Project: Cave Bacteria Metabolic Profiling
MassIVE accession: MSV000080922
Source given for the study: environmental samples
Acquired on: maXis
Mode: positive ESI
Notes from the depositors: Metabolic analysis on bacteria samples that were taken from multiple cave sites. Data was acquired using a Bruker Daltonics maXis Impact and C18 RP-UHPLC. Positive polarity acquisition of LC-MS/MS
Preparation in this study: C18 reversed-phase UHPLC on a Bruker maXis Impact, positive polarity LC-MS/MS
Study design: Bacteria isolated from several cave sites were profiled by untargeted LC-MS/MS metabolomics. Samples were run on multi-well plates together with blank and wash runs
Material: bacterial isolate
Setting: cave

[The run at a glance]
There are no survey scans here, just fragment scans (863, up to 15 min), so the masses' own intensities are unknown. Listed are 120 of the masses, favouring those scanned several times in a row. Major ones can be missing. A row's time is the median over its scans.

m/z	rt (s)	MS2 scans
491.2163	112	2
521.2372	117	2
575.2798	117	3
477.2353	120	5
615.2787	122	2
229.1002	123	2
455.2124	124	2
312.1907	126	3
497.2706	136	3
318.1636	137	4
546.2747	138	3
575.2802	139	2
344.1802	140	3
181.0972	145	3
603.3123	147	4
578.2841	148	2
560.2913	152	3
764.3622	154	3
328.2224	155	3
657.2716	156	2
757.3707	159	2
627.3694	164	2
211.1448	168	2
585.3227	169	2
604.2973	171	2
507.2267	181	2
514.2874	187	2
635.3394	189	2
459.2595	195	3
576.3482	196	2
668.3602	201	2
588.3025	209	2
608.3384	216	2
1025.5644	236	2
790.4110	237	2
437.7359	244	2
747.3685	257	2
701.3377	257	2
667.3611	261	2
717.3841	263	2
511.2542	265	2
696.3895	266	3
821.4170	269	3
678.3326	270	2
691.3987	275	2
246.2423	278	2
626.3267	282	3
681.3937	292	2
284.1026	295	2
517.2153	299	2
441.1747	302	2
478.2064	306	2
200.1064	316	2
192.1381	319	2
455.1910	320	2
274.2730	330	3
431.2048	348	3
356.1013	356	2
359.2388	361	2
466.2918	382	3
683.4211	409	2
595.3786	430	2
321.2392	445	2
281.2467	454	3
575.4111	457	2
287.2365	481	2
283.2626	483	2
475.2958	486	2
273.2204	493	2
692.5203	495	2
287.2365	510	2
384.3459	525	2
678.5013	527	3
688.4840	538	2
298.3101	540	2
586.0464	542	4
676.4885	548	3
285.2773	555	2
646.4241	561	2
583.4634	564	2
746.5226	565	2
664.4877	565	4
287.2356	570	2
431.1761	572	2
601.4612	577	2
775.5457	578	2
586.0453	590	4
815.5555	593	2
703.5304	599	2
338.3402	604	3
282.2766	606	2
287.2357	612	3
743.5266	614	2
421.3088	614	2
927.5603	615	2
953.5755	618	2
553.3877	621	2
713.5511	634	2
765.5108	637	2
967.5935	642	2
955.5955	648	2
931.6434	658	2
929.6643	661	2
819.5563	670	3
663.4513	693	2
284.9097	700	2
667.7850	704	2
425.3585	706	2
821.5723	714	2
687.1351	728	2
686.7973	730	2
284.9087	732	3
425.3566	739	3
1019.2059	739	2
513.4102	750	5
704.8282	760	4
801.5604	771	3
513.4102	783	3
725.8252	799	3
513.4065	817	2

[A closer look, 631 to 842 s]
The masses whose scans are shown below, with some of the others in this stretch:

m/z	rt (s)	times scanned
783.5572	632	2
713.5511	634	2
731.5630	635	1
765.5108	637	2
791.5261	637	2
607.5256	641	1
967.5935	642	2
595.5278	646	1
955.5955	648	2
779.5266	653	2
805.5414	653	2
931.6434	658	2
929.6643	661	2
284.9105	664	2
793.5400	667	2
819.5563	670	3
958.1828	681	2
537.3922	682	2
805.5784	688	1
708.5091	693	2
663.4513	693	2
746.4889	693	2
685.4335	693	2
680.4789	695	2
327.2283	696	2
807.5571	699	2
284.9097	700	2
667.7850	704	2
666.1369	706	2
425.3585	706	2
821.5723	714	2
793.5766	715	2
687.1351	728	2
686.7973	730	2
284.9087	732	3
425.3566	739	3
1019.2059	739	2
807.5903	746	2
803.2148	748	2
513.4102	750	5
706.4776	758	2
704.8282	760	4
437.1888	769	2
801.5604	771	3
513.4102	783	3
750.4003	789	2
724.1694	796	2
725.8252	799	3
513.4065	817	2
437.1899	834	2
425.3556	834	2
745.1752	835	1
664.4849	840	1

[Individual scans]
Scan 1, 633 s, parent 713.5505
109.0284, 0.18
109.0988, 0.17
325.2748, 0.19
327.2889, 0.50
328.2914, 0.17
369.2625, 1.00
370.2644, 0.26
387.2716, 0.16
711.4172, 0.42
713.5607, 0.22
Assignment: Tentative composition C41H77O9+. Another ion of the same compound would help confirm this.
Assigned peaks:
109.0284 C6H5O2+
325.2748 C20H37O3+
327.2889 C20H39O3+
369.2625 C21H37O5+
713.5607 C41H77O9+ (precursor)

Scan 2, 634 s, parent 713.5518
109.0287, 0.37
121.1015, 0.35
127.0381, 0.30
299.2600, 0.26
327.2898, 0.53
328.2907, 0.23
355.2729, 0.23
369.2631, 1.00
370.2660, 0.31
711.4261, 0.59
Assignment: Tentative composition C41H77O9+. Another ion of the same compound would help confirm this.
Assigned peaks:
109.0287 C6H5O2+
121.1015 C9H13+
127.0381 C6H7O3+
299.2600 C18H35O3+
327.2898 C20H39O3+
369.2631 C21H37O5+

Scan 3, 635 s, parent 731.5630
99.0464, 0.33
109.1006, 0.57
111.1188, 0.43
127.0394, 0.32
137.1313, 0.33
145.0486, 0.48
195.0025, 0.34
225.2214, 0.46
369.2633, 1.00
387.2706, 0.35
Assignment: Tentative composition C41H79O10+.
Assigned peaks:
109.1006 C8H13+
111.1188 C8H15+
127.0394 C6H7O3+
137.1313 C10H17+
145.0486 C6H9O4+
225.2214 C15H29O+
369.2633 C21H37O5+

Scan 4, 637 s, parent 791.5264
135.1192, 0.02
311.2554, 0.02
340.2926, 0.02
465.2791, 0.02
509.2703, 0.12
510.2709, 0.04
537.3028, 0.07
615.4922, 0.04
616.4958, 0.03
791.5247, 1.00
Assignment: Mass differences fit C6H8O6 to 615.4922.

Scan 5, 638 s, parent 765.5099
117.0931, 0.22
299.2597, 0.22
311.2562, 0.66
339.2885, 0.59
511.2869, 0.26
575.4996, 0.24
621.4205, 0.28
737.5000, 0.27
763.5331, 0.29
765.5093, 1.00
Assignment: Unassigned.

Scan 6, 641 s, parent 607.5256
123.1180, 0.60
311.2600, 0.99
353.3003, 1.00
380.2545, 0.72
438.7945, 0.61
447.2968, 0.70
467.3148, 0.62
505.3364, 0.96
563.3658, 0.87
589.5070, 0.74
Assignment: Tentative composition C38H71O5+. This scan alone may not settle the call. Much of the strong signal is not assigned to this ion.

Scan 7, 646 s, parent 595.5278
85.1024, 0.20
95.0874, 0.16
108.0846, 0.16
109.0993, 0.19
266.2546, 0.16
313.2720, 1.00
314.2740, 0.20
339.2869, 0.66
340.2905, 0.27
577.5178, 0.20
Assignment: Tentative composition C37H71O5+.
Assigned peaks:
85.1024 C6H13+
95.0874 C7H11+
109.0993 C8H13+
313.2720 C19H37O3+
339.2869 C21H39O3+
577.5178 C37H69O4+ (H2O lost)

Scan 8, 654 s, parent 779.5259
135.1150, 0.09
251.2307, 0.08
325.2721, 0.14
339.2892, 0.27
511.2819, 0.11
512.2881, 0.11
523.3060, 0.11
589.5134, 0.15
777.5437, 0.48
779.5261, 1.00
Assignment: Unassigned.

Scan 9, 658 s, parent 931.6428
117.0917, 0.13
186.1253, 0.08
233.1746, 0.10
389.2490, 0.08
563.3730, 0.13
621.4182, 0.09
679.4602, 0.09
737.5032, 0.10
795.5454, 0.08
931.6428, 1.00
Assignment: Not annotated.

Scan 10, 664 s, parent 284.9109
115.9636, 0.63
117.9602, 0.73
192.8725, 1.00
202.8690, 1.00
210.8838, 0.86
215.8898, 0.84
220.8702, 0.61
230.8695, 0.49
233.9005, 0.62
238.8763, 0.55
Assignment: Reads as inorganic or metal-containing ion.

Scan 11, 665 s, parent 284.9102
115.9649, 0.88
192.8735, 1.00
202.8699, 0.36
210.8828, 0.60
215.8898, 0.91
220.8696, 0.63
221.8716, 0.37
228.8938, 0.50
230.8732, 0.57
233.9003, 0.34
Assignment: Reads as inorganic or metal-containing ion. This scan alone may not settle the call.

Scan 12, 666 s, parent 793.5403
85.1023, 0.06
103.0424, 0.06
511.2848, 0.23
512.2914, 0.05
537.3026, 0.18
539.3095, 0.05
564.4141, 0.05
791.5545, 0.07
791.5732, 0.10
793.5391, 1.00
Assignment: Tentative composition C43H78NaO11+. This scan alone may not settle the call.

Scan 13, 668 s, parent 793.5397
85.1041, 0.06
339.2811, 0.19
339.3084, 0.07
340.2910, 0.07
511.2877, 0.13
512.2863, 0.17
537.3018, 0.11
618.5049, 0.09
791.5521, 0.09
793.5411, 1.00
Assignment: Tentative composition C43H78NaO11+. This scan alone may not settle the call.

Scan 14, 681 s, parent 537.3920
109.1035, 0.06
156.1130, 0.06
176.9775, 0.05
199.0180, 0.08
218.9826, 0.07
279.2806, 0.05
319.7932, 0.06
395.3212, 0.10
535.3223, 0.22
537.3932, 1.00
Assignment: No confident match or formula.

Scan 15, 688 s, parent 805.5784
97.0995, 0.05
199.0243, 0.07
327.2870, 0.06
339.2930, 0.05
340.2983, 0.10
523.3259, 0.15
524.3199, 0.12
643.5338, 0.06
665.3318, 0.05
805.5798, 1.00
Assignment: By mass alone: 97.0995 C7H13+.

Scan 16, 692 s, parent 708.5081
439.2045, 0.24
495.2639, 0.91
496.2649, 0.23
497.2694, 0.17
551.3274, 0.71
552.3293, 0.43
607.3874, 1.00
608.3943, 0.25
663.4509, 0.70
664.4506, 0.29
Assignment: Mass differences fit C2H7N to 663.4509. Formula candidates: C37H76NO7P2+, score 0.11.

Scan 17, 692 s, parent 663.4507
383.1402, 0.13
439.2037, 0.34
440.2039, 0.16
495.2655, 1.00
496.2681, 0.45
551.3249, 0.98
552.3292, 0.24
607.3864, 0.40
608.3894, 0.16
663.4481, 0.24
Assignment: Likely Tris(2,4-di-tert-butylphenyl)phosphate, CC(C)(C)c1ccc(OP(=O)(Oc2ccc(C(C)(C)C)cc2C(C)(C)C)Oc2ccc(C(C)(C)C)cc2C(C)(C)C)c(C(C)(C)C)c1 (C42H63O4P, [M+H]+). Likely class: Organic phosphoric acids and derivatives.
Assigned peaks:
383.1402 C22H24O4P+
439.2037 C26H32O4P+
495.2655 C30H40O4P+
551.3249 C34H48O4P+
607.3864 C38H56O4P+ (C4H8 lost)
Possible structures for C42H63O4P [M+H]+ (probability):
Tris(2,4-di-tert-butylphenyl)phosphate, CC(C)(C)c1ccc(OP(=O)(Oc2ccc(C(C)(C)C)cc2C(C)(C)C)Oc2ccc(C(C)(C)C)cc2C(C)(C)C)c(C(C)(C)C)c1: 0.81
something else: 0.19

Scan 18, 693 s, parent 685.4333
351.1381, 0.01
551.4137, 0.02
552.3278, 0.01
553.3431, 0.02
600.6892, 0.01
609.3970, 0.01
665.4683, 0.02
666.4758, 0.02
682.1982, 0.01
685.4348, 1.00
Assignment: Appears at about the same time as scan 17, and together they fit one molecule, C42H63O4P, as [M+H]+ there and [M+Na]+ here. So this ion is probably C42H63NaO4P+.

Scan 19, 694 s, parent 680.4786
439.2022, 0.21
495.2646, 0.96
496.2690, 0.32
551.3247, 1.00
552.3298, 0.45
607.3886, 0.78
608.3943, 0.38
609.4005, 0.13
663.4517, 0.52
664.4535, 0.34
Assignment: Comes out with scan 17, and together they fit one molecule, C42H63O4P, as [M+H]+ there and [M+NH4]+ here. That would make the ion C42H67NO4P+.
Assigned peaks:
439.2022 C26H32O4P+
495.2646 C30H40O4P+
551.3247 C34H48O4P+
607.3886 C38H56O4P+ (C4H11N lost)
663.4517 C42H64O4P+ (NH3 lost)
664.4535 C41H63NO4P+ (CH4 lost)

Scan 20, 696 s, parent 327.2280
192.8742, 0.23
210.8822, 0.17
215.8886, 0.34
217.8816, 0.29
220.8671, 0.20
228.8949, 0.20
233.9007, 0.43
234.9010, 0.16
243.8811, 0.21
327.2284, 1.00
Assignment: Unknown.

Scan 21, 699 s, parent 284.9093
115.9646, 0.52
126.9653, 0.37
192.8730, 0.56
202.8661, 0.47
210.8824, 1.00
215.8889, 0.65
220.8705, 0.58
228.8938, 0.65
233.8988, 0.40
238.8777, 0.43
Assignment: Reads as inorganic or metal-containing ion.

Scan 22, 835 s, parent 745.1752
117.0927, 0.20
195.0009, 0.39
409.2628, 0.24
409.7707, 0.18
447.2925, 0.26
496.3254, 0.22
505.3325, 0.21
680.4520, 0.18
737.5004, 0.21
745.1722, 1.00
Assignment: By mass alone: 117.0927 C6H13O2+.

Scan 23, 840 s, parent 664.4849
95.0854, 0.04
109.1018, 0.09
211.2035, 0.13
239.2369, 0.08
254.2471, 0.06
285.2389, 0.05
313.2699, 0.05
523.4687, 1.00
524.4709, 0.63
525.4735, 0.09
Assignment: Ion C35H71NO8P+, likely [M+H]+ of C35H70NO8P; structure open. Likely class: Glycerophospholipids.
Assigned peaks:
95.0854 C7H11+
109.1018 C8H13+
211.2035 C14H27O+
239.2369 C16H31O+
254.2471 C16H32NO+
523.4687 C33H63O4+
524.4709 C32H62NO4+

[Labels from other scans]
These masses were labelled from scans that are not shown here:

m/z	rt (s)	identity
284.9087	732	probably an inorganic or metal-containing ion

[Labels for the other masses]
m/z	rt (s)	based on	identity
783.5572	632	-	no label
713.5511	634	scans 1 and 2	tentatively C41H77O9+
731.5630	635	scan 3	tentatively C41H79O10+
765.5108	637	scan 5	no label
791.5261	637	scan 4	no label
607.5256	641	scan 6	tentatively C38H71O5+ (the spectrum may be mixed)
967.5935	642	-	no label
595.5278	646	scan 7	tentatively C37H71O5+
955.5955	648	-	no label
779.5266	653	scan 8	no label
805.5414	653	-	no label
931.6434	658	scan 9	no label
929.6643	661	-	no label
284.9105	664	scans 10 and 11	probably an inorganic or metal-containing ion
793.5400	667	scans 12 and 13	tentatively C43H78NaO11+
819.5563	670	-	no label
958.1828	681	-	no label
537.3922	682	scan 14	no label
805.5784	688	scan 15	no label
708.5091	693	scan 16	no label
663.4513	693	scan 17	likely Tris(2,4-di-tert-butylphenyl)phosphate, C42H63O4P [M+H]+, usually a lab contaminant
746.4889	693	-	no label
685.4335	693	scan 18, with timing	probably [M+Na]+ of the molecule that gives 663.4513 (likely Tris(2,4-di-tert-butylphenyl)phosphate), usually a lab contaminant
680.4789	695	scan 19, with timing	probably [M+NH4]+ of the molecule that gives 663.4513 (likely Tris(2,4-di-tert-butylphenyl)phosphate), usually a lab contaminant
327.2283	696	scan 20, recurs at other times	no label (perhaps background, or a peak's tail)
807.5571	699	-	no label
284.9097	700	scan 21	probably an inorganic or metal-containing ion
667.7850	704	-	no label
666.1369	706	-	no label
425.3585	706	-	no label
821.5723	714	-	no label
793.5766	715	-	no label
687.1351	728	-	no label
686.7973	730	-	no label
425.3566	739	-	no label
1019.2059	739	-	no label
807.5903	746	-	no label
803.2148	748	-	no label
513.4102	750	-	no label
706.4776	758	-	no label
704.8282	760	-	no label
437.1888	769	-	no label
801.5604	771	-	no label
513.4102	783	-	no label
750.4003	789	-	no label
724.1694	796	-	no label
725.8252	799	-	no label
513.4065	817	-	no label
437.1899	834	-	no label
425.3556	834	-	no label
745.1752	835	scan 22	no label
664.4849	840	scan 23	probably C35H70NO8P [M+H]+

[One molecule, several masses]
- At 693 s, 3 masses probably come from one molecule, likely Tris(2,4-di-tert-butylphenyl)phosphate (C42H63O4P), usually a lab contaminant: 663.4513 [M+H]+, 685.4335 [M+Na]+ and 680.4789 [M+NH4]+.